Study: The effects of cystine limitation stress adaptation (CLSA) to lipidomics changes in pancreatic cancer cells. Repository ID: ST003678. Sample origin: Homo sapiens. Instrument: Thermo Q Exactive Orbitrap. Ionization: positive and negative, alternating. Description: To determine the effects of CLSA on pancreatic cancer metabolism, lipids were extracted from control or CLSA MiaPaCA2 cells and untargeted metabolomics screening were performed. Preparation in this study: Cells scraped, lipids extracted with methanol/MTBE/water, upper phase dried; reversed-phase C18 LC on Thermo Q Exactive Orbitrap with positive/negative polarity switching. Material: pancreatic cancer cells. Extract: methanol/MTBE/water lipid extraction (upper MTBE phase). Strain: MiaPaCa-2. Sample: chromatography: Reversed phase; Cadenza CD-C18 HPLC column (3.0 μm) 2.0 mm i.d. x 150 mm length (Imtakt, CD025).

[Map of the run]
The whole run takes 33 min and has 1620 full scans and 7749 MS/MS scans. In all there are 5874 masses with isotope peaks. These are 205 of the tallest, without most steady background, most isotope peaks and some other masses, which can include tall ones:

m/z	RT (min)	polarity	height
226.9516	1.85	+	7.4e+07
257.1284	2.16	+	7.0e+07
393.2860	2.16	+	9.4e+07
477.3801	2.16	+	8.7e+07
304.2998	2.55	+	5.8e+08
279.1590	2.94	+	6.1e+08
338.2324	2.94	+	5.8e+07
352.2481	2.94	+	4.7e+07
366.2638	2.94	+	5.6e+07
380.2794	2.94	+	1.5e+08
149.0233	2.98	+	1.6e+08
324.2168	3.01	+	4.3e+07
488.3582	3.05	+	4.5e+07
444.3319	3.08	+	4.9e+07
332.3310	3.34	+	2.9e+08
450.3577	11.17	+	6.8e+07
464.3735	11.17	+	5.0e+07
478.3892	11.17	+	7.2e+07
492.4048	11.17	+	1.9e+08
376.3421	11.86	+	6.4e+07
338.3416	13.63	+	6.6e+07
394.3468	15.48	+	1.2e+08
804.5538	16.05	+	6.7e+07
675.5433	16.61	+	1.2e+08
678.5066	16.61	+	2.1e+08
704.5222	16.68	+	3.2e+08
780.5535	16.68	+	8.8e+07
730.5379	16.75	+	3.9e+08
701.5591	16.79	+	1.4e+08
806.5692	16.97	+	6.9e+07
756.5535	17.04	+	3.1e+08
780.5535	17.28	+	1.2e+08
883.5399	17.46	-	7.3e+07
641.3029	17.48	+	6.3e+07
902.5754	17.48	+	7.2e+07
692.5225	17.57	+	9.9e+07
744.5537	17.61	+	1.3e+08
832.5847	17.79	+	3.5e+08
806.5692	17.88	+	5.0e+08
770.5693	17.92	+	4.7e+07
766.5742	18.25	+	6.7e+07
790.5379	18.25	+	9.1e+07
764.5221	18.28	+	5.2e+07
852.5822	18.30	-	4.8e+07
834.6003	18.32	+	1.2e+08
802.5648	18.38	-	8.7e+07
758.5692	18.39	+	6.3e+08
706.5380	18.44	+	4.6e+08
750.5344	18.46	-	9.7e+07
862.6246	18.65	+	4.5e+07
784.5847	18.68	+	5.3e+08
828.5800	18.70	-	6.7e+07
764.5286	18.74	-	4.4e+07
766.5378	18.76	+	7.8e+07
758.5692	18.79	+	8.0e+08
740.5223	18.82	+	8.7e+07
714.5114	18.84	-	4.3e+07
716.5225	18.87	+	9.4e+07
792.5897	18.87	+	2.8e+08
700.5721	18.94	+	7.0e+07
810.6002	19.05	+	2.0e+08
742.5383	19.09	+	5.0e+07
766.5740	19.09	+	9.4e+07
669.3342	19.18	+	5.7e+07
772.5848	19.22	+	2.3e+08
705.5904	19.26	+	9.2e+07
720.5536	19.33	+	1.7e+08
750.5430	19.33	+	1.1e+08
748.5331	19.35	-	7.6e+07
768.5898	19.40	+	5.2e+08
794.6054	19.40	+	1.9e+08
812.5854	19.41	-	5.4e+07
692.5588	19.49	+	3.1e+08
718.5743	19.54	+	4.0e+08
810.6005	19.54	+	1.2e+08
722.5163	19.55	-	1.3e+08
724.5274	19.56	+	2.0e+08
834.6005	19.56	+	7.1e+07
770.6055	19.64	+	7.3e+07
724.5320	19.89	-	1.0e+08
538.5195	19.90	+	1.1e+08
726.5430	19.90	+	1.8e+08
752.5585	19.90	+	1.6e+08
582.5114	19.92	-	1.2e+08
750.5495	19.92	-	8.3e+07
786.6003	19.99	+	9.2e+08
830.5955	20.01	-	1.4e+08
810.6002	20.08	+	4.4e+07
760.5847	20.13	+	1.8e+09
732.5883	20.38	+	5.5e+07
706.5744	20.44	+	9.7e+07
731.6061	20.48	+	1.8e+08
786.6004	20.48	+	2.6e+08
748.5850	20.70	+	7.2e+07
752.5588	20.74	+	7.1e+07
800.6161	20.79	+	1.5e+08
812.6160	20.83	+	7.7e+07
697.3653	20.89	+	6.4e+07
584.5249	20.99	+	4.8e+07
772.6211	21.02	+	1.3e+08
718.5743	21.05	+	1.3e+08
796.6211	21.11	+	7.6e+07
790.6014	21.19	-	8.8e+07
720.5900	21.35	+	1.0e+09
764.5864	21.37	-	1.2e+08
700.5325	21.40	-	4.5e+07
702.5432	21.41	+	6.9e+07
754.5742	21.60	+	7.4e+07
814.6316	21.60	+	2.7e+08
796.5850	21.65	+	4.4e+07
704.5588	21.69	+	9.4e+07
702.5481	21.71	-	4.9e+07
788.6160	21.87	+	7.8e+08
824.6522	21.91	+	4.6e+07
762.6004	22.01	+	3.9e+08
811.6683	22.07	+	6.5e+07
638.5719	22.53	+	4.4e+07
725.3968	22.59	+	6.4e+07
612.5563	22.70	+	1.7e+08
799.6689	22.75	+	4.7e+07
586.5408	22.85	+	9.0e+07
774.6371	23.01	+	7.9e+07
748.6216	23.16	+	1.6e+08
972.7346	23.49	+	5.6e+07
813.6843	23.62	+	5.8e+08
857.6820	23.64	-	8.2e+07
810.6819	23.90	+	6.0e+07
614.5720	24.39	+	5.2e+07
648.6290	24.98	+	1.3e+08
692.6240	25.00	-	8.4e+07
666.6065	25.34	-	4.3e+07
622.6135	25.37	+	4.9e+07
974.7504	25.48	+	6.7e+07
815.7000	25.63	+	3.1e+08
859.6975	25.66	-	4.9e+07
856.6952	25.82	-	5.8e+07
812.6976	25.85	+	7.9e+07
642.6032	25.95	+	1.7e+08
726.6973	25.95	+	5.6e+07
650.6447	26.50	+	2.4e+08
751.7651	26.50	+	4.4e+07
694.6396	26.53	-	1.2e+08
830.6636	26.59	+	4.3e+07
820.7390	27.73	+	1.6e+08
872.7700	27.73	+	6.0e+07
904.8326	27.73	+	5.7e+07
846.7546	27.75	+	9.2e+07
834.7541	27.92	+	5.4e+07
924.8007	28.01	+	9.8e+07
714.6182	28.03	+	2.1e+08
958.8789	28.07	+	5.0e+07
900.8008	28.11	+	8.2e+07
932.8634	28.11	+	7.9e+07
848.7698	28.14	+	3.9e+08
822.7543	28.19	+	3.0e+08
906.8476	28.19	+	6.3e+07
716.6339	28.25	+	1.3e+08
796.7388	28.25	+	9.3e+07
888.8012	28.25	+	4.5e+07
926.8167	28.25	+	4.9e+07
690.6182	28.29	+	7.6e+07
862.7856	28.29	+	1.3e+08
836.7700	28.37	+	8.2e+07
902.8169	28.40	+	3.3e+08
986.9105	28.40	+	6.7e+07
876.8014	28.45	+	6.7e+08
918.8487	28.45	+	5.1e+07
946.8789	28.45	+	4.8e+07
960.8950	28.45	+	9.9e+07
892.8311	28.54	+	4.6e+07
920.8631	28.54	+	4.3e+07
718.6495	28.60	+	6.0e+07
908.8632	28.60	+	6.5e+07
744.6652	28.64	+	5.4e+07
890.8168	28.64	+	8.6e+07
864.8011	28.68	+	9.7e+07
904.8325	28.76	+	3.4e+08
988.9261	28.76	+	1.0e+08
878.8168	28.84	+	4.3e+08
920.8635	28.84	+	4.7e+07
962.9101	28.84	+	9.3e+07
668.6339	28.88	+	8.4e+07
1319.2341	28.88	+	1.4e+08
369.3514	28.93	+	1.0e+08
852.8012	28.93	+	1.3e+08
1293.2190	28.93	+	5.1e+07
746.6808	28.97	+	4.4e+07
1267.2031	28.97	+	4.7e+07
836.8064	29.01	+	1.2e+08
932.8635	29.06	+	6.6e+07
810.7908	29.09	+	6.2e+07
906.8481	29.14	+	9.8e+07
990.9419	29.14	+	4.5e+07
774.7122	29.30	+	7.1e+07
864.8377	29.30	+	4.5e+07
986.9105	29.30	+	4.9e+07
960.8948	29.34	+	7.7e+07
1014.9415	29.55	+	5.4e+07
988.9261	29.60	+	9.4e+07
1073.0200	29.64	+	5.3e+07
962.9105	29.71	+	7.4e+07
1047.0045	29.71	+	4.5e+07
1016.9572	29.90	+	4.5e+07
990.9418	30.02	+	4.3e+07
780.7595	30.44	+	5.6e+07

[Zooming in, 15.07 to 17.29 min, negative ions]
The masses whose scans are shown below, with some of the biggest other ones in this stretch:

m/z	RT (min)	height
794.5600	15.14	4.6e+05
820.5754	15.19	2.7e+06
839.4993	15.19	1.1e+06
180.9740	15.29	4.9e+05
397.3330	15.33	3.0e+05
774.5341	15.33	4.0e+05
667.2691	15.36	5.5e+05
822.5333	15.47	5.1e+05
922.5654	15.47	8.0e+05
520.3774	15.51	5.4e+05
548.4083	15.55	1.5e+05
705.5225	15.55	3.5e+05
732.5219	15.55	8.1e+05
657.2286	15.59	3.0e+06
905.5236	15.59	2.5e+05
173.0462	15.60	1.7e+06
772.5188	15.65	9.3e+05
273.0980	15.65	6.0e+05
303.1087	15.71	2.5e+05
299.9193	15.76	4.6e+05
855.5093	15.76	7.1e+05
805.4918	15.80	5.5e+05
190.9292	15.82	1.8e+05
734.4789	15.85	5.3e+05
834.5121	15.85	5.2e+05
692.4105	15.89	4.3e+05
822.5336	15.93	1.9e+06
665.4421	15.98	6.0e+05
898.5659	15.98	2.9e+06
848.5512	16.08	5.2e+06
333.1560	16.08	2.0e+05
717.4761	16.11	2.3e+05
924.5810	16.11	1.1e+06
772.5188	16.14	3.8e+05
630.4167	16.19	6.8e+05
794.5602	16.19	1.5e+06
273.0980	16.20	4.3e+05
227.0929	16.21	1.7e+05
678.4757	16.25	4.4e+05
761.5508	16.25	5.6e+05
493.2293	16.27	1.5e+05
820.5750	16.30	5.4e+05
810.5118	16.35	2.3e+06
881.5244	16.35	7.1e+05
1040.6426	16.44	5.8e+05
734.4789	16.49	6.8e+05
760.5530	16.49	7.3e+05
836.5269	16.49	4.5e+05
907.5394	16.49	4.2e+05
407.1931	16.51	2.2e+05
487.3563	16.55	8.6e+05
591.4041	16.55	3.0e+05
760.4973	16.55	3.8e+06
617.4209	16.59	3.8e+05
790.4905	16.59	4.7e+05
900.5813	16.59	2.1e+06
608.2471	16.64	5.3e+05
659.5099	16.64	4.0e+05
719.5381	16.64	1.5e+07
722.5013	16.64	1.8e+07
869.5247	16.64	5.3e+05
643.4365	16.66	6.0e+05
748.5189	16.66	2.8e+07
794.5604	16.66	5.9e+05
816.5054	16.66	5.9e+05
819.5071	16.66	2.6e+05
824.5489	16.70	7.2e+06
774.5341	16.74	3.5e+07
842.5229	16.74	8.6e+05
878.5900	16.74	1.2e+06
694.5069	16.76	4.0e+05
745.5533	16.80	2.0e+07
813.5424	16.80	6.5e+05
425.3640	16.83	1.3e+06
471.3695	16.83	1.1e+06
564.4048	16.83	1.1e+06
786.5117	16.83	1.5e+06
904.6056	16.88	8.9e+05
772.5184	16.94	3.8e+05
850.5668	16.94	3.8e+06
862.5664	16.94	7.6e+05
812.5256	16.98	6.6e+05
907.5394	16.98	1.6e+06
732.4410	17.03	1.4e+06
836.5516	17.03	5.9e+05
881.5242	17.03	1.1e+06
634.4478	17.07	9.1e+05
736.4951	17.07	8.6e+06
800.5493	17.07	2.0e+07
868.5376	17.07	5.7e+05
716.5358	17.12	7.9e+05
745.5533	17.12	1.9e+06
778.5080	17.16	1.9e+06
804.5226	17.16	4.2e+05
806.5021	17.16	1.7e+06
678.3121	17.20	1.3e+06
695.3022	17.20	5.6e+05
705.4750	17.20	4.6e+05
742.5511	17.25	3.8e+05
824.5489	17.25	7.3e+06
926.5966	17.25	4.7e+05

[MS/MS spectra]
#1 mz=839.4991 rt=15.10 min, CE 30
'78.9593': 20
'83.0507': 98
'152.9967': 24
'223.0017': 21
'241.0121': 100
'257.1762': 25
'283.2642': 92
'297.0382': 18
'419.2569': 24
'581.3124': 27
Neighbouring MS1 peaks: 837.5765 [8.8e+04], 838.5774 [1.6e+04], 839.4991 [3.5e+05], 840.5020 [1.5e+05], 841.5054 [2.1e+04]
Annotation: By mass alone: 83.0507 C5H7O-. No formula scored well. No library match.

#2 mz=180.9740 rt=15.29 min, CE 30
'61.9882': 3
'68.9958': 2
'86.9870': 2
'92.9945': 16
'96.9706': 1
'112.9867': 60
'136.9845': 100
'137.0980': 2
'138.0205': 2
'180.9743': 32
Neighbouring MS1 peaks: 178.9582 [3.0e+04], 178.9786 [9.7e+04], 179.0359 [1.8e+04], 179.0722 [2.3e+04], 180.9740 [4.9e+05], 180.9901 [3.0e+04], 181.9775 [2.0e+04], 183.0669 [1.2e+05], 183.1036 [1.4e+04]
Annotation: Reads as inorganic or metal-containing ion.

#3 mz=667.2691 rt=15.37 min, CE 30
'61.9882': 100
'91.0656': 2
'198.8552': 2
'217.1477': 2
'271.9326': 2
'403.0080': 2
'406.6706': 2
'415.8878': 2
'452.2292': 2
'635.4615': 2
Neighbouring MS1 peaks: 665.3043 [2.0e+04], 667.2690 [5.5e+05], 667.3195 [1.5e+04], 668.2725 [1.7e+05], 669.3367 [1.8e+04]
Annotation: No formula scored well. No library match.

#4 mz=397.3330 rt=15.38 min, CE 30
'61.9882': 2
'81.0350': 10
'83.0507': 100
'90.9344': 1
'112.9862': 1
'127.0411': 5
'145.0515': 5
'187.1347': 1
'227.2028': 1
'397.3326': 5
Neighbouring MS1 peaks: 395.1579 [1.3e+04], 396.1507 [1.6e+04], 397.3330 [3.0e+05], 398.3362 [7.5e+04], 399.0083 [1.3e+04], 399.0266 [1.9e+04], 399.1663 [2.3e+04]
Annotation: C24H45O4-; most likely C24H46O4 as [M-H]-. No structure assigned. Class: Fatty Acyls.
Annotated peaks: 81.0350 C5H5O- | 83.0507 C5H7O- | 127.0411 C6H7O3- | 145.0515 C6H9O4- | 397.3326 C24H45O4- (precursor)
Candidates for C24H46O4 [M-H]-, with the chance of each: 6-octadecoxy-6-oxohexanoic acid, CCCCCCCCCCCCCCCCCCOC(=O)CCCCC(=O)O, p=0.07 | 6-(16-methylheptadecoxy)-6-oxohexanoic acid, CC(C)CCCCCCCCCCCCCCCOC(=O)CCCCC(=O)O, p=0.06 | 6-(2-heptylundecoxy)-6-oxohexanoic acid, CCCCCCCCCC(CCCCCCC)COC(=O)CCCCC(=O)O, p=0.04 | CC(CCC(COC(=O)CCCCC(=O)O)C(C)CC(C)(C)C)CC(C)(C)C, p=0.04 | none of these, p=0.79

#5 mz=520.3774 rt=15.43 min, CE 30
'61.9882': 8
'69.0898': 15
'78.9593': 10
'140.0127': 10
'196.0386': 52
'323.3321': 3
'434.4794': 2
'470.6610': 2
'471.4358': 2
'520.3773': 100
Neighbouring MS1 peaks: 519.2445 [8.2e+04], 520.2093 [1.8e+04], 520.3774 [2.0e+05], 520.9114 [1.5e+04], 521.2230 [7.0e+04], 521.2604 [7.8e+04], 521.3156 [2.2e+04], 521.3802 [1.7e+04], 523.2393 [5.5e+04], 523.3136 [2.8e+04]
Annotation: Ranked ion formulas (unconfirmed): C27H55NO6P- 0.72. If C27H55NO6P-: assigned product ions: 323.3321 C22H43O-, 196.0386 C5H11NO5P-, 140.0127 C2H7NO4P-, 78.9593 O3P-. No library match.

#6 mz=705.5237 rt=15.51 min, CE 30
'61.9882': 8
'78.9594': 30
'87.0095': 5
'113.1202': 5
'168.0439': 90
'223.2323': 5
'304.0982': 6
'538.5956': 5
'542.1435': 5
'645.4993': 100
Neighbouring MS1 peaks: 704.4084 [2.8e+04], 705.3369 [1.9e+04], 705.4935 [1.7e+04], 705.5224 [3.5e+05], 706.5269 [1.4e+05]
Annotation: [M+HCOO]- of SM 31:1;O2, C36H73N2O6P.
Annotated peaks: 78.9594 O3P- | 87.0095 C3H3O3- | 168.0439 C4H11NO4P- | 645.4993 C35H70N2O6P- (loss of C2H4O2)

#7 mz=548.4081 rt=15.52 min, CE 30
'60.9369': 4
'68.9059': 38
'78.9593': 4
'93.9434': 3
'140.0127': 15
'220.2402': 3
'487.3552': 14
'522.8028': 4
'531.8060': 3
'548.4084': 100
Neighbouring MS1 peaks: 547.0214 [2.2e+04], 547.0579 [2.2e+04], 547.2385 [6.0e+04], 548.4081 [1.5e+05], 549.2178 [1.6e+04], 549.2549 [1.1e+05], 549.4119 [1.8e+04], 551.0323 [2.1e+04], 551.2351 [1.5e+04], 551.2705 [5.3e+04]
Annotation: Best ion formula, uncertain: C29H59NO6P-.

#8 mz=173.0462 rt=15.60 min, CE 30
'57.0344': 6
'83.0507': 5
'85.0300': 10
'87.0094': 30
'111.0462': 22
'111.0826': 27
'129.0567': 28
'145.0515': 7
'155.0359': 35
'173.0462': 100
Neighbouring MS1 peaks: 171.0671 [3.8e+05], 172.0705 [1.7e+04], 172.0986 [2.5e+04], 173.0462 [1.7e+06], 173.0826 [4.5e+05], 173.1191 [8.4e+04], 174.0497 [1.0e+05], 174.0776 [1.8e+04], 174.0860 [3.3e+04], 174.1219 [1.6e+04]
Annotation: Ion formula C7H9O5-; adduct and structure open.
Annotated peaks: 57.0344 C3H5O- | 83.0507 C5H7O- (loss of C2H2O4) | 85.0300 C4H5O2- (loss of C3H4O3) | 87.0094 C3H3O3- (loss of C4H6O2) | 111.0462 C6H7O2- (loss of CH2O3) | 129.0567 C6H9O3- (loss of CO2) | 145.0515 C6H9O4- (loss of CO) | 155.0359 C7H7O4- (loss of H2O) | 173.0462 C7H9O5- (precursor)

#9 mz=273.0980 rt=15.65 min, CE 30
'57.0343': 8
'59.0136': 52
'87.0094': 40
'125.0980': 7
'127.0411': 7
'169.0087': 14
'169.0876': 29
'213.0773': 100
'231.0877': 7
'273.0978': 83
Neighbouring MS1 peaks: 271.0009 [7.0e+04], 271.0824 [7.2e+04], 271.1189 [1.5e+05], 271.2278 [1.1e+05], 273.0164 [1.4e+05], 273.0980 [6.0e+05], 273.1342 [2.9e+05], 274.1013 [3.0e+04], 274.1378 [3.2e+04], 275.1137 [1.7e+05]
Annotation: Ion formula C12H17O7-; adduct and structure open.
Annotated peaks: 57.0343 C3H5O- | 59.0136 C2H3O2- | 87.0094 C3H3O3- | 125.0980 C8H13O- | 127.0411 C6H7O3- | 169.0876 C9H13O3- | 213.0773 C10H13O5- (loss of C2H4O2) | 231.0877 C10H15O6- (loss of C2H2O) | 273.0978 C12H17O7- (precursor)

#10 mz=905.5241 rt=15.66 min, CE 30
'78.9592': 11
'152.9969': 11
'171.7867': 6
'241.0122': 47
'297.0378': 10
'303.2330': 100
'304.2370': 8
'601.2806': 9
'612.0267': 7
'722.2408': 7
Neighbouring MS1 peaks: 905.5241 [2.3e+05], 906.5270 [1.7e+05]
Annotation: C49H78O13P-; most likely C49H79O13P as [M-H]-. No structure assigned. Class: Glycerophospholipids.
Annotated peaks: 78.9592 O3P- | 241.0122 C6H10O8P- | 297.0378 C9H14O9P- | 303.2330 C20H31O2- | 601.2806 C29H46O11P-

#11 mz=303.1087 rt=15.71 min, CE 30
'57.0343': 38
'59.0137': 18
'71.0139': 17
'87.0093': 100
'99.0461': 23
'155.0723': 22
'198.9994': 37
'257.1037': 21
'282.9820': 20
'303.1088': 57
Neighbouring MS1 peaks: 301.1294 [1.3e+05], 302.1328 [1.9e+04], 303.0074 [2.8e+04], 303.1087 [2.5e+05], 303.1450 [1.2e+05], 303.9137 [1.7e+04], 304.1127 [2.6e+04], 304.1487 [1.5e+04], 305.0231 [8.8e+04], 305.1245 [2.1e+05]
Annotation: Precursor loses CH2O2 to 257.1037. By mass alone: 87.0093 C3H3O3-, 71.0139 C3H3O2-, 59.0137 C2H3O2-, 57.0343 C3H5O-. No formula scored well. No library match.

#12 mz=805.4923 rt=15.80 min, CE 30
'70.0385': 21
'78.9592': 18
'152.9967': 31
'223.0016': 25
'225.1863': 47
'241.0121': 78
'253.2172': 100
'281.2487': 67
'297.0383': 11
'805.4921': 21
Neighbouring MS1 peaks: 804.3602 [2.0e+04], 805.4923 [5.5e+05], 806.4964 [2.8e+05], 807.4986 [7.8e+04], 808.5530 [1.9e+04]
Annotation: C41H74O13P-; most likely C41H75O13P as [M-H]-. No structure assigned. Class: Glycerophospholipids.
Annotated peaks: 78.9592 O3P- | 152.9967 C3H6O5P- | 223.0016 C6H8O7P- | 225.1863 C14H25O2- | 241.0121 C6H10O8P- | 253.2172 C16H29O2- | 281.2487 C18H33O2- | 297.0383 C9H14O9P- | 805.4921 C41H74O13P- (precursor)

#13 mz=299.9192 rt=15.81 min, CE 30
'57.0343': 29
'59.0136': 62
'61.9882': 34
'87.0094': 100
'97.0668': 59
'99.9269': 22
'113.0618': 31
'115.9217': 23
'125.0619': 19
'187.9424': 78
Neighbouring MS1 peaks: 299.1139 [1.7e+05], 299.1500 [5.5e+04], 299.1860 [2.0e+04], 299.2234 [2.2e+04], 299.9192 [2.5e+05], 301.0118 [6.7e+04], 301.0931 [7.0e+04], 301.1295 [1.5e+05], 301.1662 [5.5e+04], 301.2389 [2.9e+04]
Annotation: By mass alone: 87.0094 C3H3O3-, 59.0136 C2H3O2-, 57.0343 C3H5O-. No formula scored well. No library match.

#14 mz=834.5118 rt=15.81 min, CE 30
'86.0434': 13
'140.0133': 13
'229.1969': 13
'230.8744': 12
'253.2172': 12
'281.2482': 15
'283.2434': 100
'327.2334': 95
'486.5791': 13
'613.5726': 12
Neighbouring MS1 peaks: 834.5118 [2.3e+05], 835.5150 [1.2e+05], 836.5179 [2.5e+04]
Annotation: phosphatidylethanolamine; PE 22:6_22:6; C49H74NO8P; [M-H]-. Double-bond positions are not determined.
Annotated peaks: 229.1969 C17H25- | 253.2172 C16H29O2- | 281.2482 C18H33O2- | 283.2434 C21H31- | 327.2334 C22H31O2-

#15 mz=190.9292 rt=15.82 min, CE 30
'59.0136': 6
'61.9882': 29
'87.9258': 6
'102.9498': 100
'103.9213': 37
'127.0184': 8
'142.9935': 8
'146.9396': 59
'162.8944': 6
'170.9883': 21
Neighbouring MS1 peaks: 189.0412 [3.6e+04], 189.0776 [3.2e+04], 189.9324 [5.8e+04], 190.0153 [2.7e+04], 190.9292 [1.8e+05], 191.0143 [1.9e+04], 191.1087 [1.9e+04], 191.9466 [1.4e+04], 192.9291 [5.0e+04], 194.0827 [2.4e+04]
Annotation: Reads as inorganic or metal-containing ion.

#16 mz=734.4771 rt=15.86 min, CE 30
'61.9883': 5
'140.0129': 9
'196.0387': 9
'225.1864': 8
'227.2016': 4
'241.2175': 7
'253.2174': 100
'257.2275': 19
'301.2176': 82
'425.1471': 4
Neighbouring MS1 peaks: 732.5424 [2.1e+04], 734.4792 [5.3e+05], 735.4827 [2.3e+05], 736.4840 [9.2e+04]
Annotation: phosphatidylethanolamine; PE 16:1_20:5; C41H70NO8P; [M-H]-. Double-bond positions are not determined.
Annotated peaks: 140.0129 C2H7NO4P- | 196.0387 C5H11NO5P- | 225.1864 C14H25O2- | 227.2016 C14H27O2- | 241.2175 C15H29O2- | 253.2174 C16H29O2- | 257.2275 C19H29- | 301.2176 C20H29O2-

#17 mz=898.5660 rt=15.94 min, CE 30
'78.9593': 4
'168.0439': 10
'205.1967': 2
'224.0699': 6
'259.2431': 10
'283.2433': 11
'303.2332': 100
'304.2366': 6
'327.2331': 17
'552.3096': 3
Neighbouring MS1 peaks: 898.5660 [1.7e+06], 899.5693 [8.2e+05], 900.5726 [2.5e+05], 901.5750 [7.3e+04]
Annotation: C51H81NO10P-; most likely C50H80NO8P as [M+HCOO]-. No structure assigned.
Annotated peaks: 168.0439 C4H11NO4P- | 224.0699 C7H15NO5P- | 259.2431 C19H31- | 283.2433 C21H31- | 303.2332 C20H31O2- | 327.2331 C22H31O2-

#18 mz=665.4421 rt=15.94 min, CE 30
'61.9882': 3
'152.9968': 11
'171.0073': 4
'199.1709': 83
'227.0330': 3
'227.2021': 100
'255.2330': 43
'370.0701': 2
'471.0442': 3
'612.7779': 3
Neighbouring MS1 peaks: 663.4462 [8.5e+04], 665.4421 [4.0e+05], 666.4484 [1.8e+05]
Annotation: Lipid: PG 28:0 (C34H67O10P, [M-H]-).
Annotated peaks: 152.9968 C3H6O5P- | 199.1709 C12H23O2- | 227.2021 C14H27O2- | 255.2330 C16H31O2-

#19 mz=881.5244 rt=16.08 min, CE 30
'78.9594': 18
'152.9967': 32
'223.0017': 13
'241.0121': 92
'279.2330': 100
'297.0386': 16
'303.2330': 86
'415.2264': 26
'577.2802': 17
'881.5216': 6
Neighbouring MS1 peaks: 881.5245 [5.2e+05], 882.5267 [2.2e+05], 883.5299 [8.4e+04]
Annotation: C47H78O13P-; most likely C47H79O13P as [M-H]-. No structure assigned. Class: Glycerophospholipids.
Annotated peaks: 78.9594 O3P- | 152.9967 C3H6O5P- | 223.0017 C6H8O7P- | 241.0121 C6H10O8P- | 279.2330 C18H31O2- | 297.0386 C9H14O9P- | 303.2330 C20H31O2- | 577.2802 C27H46O11P- | 881.5216 C47H78O13P- (precursor)

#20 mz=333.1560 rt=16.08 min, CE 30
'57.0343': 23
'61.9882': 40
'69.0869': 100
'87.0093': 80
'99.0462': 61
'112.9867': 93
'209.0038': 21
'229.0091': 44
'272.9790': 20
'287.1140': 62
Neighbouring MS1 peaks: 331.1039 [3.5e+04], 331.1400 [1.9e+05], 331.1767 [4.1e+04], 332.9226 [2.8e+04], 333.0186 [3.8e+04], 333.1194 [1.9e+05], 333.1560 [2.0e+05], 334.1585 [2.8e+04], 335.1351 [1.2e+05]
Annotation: Precursor loses C2H6O to 287.1140. By mass alone: 87.0093 C3H3O3-, 57.0343 C3H5O-. No formula scored well. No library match. The spectrum may be mixed.

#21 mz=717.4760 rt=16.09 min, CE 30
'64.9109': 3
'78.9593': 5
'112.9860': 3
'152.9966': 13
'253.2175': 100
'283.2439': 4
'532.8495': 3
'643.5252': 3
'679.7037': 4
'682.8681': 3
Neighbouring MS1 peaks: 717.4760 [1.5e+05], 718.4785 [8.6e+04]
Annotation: C38H70O10P-; most likely C38H71O10P as [M-H]-. No structure assigned.
Annotated peaks: 78.9593 O3P- | 152.9966 C3H6O5P- | 253.2175 C16H29O2-

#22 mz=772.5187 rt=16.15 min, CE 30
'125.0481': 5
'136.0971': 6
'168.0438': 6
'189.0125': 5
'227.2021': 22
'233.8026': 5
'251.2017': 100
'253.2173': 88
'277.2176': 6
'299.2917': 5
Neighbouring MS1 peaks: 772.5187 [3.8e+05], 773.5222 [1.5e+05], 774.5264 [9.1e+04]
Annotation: C41H75NO10P-; most likely C40H74NO8P as [M+HCOO]-. No structure assigned. Class: Glycerophospholipids.
Annotated peaks: 136.0971 C5H14NO3- | 168.0438 C4H11NO4P- | 227.2021 C14H27O2- | 251.2017 C16H27O2- | 253.2173 C16H29O2- | 277.2176 C18H29O2-

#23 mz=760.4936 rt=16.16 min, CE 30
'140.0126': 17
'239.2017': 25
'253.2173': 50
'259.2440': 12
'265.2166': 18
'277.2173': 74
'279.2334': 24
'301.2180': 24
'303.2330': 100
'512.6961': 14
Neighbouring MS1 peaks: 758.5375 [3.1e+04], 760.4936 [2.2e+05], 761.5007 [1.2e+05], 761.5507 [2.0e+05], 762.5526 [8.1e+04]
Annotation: [M-H]- of PE 18:3_20:4, C43H72NO8P (rule-based lipid annotation). Double-bond positions are not determined.
Annotated peaks: 140.0126 C2H7NO4P- | 239.2017 C15H27O2- | 253.2173 C16H29O2- | 259.2440 C19H31- | 265.2166 C17H29O2- | 277.2173 C18H29O2- | 279.2334 C18H31O2- | 301.2180 C20H29O2- | 303.2330 C20H31O2-

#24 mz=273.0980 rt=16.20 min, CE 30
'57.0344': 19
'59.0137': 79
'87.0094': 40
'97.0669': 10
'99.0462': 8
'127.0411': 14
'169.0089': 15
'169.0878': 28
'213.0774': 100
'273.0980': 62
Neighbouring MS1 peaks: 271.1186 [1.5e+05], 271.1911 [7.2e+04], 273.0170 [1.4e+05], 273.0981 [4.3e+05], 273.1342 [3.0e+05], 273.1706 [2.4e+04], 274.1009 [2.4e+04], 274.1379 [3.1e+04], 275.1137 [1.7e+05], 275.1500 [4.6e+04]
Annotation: Ion formula C12H17O7-; adduct and structure open.
Annotated peaks: 57.0344 C3H5O- | 59.0137 C2H3O2- | 87.0094 C3H3O3- | 97.0669 C6H9O- | 99.0462 C5H7O2- | 127.0411 C6H7O3- | 169.0878 C9H13O3- | 213.0774 C10H13O5- (loss of C2H4O2) | 273.0980 C12H17O7- (precursor)

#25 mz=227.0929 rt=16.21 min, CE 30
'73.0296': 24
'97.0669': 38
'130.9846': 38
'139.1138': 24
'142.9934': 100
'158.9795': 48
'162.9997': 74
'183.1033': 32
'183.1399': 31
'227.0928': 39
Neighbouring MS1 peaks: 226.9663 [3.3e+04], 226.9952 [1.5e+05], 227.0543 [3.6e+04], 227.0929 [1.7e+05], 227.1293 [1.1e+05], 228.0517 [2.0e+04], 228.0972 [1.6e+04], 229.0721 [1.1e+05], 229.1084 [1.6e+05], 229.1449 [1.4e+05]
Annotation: Ion formula C11H15O5-; adduct and structure open. This ion alone may not settle the call. The spectrum may be mixed.

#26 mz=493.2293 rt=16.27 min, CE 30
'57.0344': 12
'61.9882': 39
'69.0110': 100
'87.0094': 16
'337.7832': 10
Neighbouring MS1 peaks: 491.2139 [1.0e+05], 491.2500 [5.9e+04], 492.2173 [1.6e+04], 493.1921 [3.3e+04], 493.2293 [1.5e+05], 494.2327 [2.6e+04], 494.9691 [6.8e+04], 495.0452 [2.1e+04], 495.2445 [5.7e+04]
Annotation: By mass alone: 87.0094 C3H3O3-, 57.0344 C3H5O-. No formula scored well. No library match.

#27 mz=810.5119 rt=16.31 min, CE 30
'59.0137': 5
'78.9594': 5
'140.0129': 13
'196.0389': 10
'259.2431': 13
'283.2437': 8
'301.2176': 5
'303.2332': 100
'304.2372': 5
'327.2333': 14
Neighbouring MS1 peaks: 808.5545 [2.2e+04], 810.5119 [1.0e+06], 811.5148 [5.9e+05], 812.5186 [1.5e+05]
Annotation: Lipid: PE 20:4_22:6 (C47H74NO8P, [M-H]-). Double-bond positions are not determined.
Annotated peaks: 59.0137 C2H3O2- | 78.9594 O3P- | 140.0129 C2H7NO4P- | 196.0389 C5H11NO5P- | 259.2431 C19H31- | 283.2437 C21H31- | 301.2176 C20H29O2- | 303.2332 C20H31O2- | 327.2333 C22H31O2-

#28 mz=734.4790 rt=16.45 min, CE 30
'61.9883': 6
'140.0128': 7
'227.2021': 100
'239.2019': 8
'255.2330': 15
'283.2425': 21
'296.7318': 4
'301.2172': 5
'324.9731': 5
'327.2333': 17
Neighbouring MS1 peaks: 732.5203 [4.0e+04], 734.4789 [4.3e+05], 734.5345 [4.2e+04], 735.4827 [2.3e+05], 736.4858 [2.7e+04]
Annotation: PE 14:0_22:6, C41H70NO8P, [M-H]-; phosphatidylethanolamine by its class-specific fragments. Double-bond positions are not determined.
Annotated peaks: 140.0128 C2H7NO4P- | 227.2021 C14H27O2- | 239.2019 C15H27O2- | 255.2330 C16H31O2- | 283.2425 C21H31- | 301.2172 C20H29O2- | 327.2333 C22H31O2-

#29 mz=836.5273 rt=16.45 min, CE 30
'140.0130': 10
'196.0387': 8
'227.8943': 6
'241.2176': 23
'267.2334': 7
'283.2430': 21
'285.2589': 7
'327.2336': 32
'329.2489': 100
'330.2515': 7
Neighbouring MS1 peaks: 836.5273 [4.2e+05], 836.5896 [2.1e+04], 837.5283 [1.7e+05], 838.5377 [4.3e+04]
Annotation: The fragments point to phosphatidylethanolamine: PE 22:5_22:6, C49H76NO8P, [M-H]-. Chain lengths come from the fragments; sn-positions and double-bond positions are open.
Annotated peaks: 196.0387 C5H11NO5P- | 241.2176 C15H29O2- | 267.2334 C17H31O2- | 283.2430 C21H31- | 285.2589 C21H33- | 327.2336 C22H31O2- | 329.2489 C22H33O2-

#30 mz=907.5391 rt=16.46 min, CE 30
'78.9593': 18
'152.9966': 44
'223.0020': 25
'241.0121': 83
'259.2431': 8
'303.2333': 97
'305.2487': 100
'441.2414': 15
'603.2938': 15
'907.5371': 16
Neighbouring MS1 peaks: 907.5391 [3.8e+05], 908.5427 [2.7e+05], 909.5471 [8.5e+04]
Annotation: The fragments point to phosphatidylinositol: PI 20:3_20:4, C49H81O13P, [M-H]-. Double-bond positions are not determined.
Annotated peaks: 78.9593 O3P- | 152.9966 C3H6O5P- | 223.0020 C6H8O7P- | 241.0121 C6H10O8P- | 259.2431 C19H31- | 303.2333 C20H31O2- | 305.2487 C20H33O2- | 441.2414 C23H38O6P- | 603.2938 C29H48O11P- | 907.5371 C49H80O13P- (precursor)

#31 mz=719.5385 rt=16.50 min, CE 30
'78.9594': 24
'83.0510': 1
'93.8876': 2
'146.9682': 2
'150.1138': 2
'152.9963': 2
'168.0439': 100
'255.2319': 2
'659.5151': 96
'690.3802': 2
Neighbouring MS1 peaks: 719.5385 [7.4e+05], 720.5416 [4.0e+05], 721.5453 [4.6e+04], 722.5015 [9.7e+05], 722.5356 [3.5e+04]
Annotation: sphingomyelin; SM 32:1;O2; C37H75N2O6P; [M+HCOO]-. Only the total of carbons and double bonds is known.
Annotated peaks: 78.9594 O3P- | 168.0439 C4H11NO4P- | 659.5151 C36H72N2O6P- (loss of C2H4O2)

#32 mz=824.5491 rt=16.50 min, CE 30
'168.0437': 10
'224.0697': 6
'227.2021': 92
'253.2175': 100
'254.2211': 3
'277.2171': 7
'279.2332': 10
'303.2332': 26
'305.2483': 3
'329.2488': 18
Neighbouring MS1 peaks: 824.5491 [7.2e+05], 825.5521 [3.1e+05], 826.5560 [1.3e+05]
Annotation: C45H79NO10P-; most likely C44H78NO8P as [M+HCOO]-. No structure assigned. Class: Glycerophospholipids.
Annotated peaks: 168.0437 C4H11NO4P- | 224.0697 C7H15NO5P- | 227.2021 C14H27O2- | 253.2175 C16H29O2- | 277.2171 C18H29O2- | 279.2332 C18H31O2- | 303.2332 C20H31O2- | 329.2488 C22H33O2-

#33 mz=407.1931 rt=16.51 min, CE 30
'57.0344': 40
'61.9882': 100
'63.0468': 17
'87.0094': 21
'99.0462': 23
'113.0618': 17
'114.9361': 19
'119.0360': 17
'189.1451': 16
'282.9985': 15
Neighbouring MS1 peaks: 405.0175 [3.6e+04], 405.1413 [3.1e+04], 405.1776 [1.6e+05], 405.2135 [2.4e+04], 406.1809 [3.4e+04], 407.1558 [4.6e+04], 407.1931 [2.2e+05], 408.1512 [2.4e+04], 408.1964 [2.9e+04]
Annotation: Best ion formula, uncertain: C18H31O10-. This scan alone may not settle the call. Some main peaks are unassigned, so the spectrum may be mixed.

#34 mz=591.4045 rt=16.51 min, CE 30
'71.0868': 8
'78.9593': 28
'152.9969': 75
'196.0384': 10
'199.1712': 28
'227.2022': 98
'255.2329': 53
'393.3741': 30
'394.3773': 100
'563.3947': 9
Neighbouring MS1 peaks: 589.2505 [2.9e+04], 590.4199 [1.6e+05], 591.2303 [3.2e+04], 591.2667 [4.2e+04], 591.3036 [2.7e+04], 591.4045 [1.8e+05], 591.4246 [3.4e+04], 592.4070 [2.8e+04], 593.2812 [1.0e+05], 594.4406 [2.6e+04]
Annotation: [M-H]- of PA 14:0_14:0, C31H61O8P (rule-based lipid annotation). Branching and the place of the chain on the backbone are not determined.
Annotated peaks: 71.0868 C5H11- | 78.9593 O3P- | 152.9969 C3H6O5P- | 196.0384 C9H8O5-• | 199.1712 C12H23O2- | 227.2022 C14H27O2- | 255.2329 C16H31O2- | 393.3741 C26H49O2-

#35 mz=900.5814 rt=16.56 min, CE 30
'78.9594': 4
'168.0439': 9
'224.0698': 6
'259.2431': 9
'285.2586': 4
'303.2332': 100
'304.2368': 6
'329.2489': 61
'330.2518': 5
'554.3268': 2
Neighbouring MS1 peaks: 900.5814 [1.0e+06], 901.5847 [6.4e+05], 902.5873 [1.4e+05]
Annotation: C51H83NO10P-; most likely C50H82NO8P as [M+HCOO]-. No structure assigned. Class: Glycerophospholipids.
Annotated peaks: 78.9594 O3P- | 168.0439 C4H11NO4P- | 224.0698 C7H15NO5P- | 259.2431 C19H31- | 303.2332 C20H31O2- | 329.2489 C22H33O2-

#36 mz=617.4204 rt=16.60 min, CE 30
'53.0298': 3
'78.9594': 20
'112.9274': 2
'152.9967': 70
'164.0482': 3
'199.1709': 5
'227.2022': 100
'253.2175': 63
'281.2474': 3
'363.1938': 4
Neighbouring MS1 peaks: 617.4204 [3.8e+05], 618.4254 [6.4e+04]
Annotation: Fragments are those of a phosphatidic acid. Mass fits PA 14:0_16:1, C33H63O8P, as [M-H]-. Chain lengths come from the fragments; sn-positions and double-bond positions are open.
Annotated peaks: 78.9594 O3P- | 152.9967 C3H6O5P- | 199.1709 C12H23O2- | 227.2022 C14H27O2- | 253.2175 C16H29O2-

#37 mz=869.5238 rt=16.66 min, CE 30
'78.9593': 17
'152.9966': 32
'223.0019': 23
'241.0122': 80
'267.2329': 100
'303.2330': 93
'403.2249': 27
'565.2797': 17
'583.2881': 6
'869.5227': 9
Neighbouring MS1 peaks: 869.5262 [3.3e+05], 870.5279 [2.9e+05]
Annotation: C46H78O13P-; most likely C46H79O13P as [M-H]-. No structure assigned. Class: Glycerophospholipids.
Annotated peaks: 78.9593 O3P- | 152.9966 C3H6O5P- | 223.0019 C6H8O7P- | 241.0122 C6H10O8P- | 267.2329 C17H31O2- | 303.2330 C20H31O2- | 403.2249 C20H36O6P- | 565.2797 C26H46O11P- | 583.2881 C26H48O12P- | 869.5227 C46H78O13P- (precursor)

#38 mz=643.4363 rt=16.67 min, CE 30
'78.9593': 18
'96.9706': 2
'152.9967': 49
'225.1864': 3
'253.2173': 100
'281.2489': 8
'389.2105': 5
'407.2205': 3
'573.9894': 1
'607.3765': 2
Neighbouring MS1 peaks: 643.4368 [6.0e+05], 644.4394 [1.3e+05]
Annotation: The fragments point to phosphatidic acid: PA 16:1_16:1, C35H65O8P, [M-H]-. Double-bond positions are not determined.
Annotated peaks: 78.9593 O3P- | 152.9967 C3H6O5P- | 253.2173 C16H29O2- | 281.2489 C18H33O2- | 389.2105 C19H34O6P-

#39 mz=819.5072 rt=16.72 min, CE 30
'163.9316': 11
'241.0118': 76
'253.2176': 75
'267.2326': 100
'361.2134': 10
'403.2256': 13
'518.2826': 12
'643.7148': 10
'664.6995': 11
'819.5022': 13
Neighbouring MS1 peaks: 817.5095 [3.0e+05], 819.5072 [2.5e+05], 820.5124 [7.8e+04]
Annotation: phosphatidylinositol; PI 16:1_17:1; C42H77O13P; [M-H]-. Chain lengths come from the fragments; sn-positions and double-bond positions are open.
Annotated peaks: 241.0118 C6H10O8P- | 253.2176 C16H29O2- | 267.2326 C17H31O2- | 403.2256 C20H36O6P- | 819.5022 C42H76O13P- (precursor)

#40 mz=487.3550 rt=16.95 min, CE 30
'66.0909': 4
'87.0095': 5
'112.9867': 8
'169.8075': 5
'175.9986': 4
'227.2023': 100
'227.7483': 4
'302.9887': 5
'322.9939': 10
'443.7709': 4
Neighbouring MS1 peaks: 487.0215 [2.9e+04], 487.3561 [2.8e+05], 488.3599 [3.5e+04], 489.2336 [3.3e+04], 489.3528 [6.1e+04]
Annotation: By mass alone: 87.0095 C3H3O3-. Ranked ion formulas (unconfirmed): C29H47N2O4- 0.23. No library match.

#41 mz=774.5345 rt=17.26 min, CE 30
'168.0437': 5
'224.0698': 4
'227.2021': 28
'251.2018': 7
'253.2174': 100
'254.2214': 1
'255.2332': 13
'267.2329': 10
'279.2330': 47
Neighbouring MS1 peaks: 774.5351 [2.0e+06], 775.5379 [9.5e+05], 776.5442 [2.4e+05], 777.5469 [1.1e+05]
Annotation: [M+HCOO]- of PC 32:2, C40H76NO8P.
Annotated peaks: 168.0437 C4H11NO4P- | 224.0698 C7H15NO5P- | 227.2021 C14H27O2- | 251.2018 C16H27O2- | 253.2174 C16H29O2- | 255.2332 C16H31O2- | 267.2329 C17H31O2- | 279.2330 C18H31O2-

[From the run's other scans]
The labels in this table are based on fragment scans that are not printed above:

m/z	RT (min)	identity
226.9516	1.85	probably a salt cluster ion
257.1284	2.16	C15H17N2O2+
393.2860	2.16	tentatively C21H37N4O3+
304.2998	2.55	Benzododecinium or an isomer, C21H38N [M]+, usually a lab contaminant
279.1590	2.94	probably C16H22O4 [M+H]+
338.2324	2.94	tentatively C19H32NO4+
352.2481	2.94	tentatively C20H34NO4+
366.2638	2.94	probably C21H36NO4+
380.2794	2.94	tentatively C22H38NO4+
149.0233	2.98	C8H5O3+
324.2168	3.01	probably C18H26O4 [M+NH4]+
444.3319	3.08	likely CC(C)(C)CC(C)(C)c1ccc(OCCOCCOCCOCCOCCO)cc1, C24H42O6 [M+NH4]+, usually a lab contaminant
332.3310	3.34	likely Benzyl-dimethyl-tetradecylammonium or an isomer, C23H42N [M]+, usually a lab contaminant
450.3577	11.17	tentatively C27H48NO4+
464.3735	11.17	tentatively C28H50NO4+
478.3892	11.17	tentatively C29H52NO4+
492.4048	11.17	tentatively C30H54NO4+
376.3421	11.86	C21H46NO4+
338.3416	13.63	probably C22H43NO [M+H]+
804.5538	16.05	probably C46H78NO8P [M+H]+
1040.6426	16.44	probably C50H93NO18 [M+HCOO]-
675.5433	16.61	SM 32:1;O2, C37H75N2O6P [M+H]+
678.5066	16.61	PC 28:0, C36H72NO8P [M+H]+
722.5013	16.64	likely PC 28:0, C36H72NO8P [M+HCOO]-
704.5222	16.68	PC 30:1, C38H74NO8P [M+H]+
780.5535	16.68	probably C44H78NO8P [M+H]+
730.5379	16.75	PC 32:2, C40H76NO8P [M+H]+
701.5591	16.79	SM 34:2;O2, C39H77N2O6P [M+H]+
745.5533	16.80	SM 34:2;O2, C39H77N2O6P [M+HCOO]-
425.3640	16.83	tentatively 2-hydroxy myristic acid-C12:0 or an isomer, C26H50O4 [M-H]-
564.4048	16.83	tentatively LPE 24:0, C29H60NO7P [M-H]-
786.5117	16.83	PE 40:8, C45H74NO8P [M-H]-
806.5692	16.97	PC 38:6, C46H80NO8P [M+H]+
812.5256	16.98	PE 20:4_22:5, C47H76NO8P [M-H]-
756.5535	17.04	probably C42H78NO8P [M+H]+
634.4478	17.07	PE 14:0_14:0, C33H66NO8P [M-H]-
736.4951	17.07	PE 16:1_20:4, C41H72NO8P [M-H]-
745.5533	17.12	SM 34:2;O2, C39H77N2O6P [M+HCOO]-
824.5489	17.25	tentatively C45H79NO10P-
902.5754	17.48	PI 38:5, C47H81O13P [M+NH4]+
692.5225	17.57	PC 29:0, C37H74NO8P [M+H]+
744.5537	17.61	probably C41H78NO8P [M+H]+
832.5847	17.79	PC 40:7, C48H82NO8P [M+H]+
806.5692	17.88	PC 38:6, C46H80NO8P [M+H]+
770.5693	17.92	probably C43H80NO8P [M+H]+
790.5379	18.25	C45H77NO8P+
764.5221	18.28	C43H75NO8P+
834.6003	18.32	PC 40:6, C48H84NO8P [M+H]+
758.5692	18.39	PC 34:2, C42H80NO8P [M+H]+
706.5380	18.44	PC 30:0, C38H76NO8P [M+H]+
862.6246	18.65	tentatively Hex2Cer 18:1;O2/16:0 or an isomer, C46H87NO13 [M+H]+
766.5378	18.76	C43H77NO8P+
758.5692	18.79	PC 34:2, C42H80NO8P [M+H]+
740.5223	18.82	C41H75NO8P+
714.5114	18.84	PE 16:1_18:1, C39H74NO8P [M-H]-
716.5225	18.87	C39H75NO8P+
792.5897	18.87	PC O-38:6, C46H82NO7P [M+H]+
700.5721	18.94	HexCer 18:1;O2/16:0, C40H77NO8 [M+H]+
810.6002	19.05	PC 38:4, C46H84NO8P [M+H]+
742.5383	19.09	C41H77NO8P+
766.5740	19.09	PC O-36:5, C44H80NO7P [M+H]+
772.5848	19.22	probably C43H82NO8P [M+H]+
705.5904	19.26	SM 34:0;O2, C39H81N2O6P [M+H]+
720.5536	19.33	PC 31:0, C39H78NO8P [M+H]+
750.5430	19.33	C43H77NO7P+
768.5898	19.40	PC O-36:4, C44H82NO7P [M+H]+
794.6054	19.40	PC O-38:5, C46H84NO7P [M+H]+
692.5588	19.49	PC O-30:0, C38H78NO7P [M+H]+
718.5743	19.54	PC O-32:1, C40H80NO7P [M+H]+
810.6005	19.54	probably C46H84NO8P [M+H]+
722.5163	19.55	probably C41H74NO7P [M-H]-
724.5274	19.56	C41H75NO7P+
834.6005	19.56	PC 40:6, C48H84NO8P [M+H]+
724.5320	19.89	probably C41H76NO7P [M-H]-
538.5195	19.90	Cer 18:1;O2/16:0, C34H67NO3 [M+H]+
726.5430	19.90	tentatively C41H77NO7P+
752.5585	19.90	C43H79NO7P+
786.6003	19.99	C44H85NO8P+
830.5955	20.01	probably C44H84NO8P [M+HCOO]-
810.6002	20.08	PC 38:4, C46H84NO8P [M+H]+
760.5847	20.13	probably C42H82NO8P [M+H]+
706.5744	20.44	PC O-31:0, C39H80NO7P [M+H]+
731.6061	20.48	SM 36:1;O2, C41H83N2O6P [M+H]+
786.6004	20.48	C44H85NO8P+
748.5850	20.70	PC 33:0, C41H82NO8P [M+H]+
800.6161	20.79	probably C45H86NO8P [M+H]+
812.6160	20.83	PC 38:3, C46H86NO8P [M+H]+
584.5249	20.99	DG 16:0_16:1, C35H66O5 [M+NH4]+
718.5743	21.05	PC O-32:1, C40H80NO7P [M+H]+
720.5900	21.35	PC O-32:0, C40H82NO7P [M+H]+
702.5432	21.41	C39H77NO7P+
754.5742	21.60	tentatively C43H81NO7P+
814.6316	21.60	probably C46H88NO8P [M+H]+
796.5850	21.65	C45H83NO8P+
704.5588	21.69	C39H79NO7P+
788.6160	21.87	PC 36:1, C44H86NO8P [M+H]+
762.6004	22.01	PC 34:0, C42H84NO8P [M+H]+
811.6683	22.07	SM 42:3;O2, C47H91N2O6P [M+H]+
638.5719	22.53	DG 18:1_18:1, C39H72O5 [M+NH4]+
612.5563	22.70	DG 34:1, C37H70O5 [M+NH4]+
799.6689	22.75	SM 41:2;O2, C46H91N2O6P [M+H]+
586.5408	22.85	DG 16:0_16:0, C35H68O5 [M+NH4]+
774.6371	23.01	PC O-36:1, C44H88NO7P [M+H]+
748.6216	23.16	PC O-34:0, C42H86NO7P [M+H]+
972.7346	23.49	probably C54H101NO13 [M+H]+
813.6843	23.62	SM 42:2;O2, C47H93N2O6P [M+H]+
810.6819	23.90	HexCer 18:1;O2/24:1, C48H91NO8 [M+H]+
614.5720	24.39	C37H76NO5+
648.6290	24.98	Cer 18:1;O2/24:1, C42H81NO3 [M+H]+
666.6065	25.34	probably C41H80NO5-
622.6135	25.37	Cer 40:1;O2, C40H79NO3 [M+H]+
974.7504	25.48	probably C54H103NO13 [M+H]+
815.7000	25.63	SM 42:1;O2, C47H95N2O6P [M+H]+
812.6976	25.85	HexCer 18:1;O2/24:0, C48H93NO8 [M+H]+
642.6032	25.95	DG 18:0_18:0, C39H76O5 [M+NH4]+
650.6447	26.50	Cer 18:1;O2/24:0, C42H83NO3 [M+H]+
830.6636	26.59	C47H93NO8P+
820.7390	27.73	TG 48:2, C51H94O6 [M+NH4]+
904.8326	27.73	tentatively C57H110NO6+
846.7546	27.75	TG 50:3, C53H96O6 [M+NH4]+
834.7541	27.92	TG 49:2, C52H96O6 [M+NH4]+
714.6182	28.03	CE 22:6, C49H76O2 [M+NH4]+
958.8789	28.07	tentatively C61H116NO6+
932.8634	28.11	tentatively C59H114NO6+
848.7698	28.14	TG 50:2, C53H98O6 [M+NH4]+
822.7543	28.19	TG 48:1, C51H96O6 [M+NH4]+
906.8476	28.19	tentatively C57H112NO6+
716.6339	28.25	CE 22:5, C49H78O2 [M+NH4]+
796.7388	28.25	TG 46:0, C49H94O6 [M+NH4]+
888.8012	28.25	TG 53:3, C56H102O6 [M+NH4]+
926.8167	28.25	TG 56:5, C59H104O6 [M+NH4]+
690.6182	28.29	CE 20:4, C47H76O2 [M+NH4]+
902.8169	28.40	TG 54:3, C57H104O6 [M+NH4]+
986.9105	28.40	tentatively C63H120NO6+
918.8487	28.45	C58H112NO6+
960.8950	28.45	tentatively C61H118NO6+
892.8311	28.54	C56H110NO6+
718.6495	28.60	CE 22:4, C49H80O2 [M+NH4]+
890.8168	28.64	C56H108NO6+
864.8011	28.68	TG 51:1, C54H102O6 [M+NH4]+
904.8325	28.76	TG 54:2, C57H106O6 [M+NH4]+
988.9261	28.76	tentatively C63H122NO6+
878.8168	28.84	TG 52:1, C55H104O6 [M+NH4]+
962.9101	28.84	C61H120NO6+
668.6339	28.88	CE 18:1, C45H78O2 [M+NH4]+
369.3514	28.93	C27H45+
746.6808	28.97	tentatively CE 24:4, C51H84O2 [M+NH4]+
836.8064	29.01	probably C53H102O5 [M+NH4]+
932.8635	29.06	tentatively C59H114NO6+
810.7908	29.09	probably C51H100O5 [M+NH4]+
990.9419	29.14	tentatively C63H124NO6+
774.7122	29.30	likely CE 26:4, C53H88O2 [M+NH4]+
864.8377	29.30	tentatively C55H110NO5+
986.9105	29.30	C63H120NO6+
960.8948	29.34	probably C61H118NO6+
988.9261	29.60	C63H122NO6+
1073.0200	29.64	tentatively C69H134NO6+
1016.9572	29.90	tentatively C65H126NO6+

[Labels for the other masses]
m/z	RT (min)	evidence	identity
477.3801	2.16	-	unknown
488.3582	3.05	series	likely a PEG-type polymer or detergent, one of a series with steps of C2H4O
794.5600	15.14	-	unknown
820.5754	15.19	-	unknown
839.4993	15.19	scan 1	unknown
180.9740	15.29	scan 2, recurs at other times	probably an inorganic or metal-containing ion (perhaps background, or a peak's tail)
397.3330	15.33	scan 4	probably C24H46O4 [M-H]-
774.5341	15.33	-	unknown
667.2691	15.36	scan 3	unknown
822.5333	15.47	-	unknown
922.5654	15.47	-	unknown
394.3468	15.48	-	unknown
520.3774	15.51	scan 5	unknown
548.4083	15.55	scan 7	tentatively C29H59NO6P-
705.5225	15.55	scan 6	SM 31:1;O2, C36H73N2O6P [M+HCOO]-
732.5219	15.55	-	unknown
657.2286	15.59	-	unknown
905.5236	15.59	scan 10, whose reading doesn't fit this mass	unknown
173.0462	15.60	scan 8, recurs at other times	C7H9O5- (perhaps background, or a peak's tail)
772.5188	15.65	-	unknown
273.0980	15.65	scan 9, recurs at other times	C12H17O7- (perhaps background, or a peak's tail)
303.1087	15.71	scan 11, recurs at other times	unknown (perhaps background, or a peak's tail)
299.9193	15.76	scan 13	unknown
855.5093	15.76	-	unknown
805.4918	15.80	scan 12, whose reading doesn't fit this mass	unknown
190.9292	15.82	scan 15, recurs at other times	probably an inorganic or metal-containing ion (perhaps background, or a peak's tail)
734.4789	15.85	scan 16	PE 16:1_20:5, C41H70NO8P [M-H]-
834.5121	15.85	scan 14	PE 22:6_22:6, C49H74NO8P [M-H]-
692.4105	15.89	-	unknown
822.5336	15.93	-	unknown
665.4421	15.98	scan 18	PG 28:0 or its isomer BMP, C34H67O10P [M-H]-
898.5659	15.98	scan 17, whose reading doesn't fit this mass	unknown
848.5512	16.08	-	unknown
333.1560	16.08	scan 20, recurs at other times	unknown (perhaps background, or a peak's tail)
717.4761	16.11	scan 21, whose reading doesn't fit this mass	unknown
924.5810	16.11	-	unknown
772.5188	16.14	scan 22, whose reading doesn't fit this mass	unknown
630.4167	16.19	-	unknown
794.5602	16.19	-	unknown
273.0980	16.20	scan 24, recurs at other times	C12H17O7- (perhaps background, or a peak's tail)
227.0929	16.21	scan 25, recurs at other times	probably C11H15O5- (the spectrum may be mixed) (perhaps background, or a peak's tail)
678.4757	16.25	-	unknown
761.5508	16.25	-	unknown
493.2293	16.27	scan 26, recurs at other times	unknown (perhaps background, or a peak's tail)
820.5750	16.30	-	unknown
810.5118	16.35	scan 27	PE 20:4_22:6, C47H74NO8P [M-H]-
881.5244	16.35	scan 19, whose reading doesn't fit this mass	unknown
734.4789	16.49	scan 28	PE 14:0_22:6, C41H70NO8P [M-H]-
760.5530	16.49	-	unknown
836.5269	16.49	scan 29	PE 22:5_22:6, C49H76NO8P [M-H]-
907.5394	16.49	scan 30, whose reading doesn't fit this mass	unknown
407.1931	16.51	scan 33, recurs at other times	tentatively C18H31O10- (the spectrum may be mixed) (perhaps background, or a peak's tail)
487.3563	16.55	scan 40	unknown
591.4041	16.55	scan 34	PA 14:0_14:0, C31H61O8P [M-H]-
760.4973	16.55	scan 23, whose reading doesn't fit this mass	unknown
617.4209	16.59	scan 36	PA 14:0_16:1, C33H63O8P [M-H]-
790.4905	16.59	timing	probably [M+HCOO+HCOONa]- of the molecule that gives 722.5013 (likely PC 28:0)
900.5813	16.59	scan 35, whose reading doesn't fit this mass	unknown
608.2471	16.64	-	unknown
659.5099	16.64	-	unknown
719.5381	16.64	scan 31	SM 32:1;O2, C37H75N2O6P [M+HCOO]-
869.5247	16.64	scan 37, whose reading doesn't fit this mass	unknown
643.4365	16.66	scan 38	PA 16:1_16:1, C35H65O8P [M-H]-
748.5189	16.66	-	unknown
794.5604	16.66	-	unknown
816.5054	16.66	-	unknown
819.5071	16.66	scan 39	PI 16:1_17:1, C42H77O13P [M-H]-
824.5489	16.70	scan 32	probably C44H78NO8P [M+HCOO]-
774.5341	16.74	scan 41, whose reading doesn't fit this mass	unknown
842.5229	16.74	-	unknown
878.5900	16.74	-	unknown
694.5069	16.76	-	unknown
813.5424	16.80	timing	probably [M+HCOO+HCOONa]- of the molecule that gives 745.5533 (SM 34:2;O2)
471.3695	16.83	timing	probably [M+HCOO]- of the molecule that gives 425.3640 (tentatively 2-hydroxy myristic acid-C12:0 or an isomer)
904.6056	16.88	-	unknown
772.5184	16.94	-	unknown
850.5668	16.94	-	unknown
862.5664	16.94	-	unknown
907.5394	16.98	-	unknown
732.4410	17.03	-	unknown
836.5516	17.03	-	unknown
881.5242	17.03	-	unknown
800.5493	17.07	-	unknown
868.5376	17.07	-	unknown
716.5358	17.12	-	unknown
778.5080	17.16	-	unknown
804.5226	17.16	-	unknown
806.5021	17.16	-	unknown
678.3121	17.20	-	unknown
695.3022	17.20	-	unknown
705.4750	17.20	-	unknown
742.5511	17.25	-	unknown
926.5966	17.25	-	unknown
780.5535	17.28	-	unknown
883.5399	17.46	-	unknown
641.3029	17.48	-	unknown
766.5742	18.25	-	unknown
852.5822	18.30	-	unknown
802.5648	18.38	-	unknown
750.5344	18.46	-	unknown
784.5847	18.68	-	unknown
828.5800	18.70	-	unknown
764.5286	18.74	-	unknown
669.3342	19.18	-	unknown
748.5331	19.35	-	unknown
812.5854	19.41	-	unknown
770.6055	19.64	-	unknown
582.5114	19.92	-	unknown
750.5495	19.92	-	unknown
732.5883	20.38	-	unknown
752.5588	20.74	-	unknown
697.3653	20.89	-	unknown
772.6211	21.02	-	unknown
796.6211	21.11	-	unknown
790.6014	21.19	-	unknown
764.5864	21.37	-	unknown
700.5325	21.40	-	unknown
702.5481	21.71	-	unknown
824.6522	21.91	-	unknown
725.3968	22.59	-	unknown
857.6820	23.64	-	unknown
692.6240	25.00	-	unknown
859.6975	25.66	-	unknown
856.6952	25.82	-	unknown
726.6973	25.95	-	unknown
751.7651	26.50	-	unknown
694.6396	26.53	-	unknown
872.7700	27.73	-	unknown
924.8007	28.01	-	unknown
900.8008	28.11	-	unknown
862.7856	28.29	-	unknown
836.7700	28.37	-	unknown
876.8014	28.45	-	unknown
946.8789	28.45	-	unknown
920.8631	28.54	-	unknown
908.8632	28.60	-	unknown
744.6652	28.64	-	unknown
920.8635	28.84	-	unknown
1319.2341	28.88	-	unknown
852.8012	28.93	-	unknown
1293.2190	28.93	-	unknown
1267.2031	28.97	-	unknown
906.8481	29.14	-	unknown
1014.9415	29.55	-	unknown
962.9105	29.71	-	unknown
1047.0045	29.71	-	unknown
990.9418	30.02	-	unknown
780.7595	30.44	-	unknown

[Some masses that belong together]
- At 16.64 min, 2 masses probably come from one molecule, likely PC 28:0 (C36H72NO8P): 722.5013 [M+HCOO]- and 790.4905 [M+HCOO+HCOONa]-.
- At 16.80 min, 2 masses probably come from one molecule, SM 34:2;O2 (C39H77N2O6P): 745.5533 [M+HCOO]- and 813.5424 [M+HCOO+HCOONa]-.
- At 16.83 min, 2 masses probably come from one molecule, tentatively 2-hydroxy myristic acid-C12:0 or an isomer (C26H50O4): 425.3640 [M-H]- and 471.3695 [M+HCOO]-.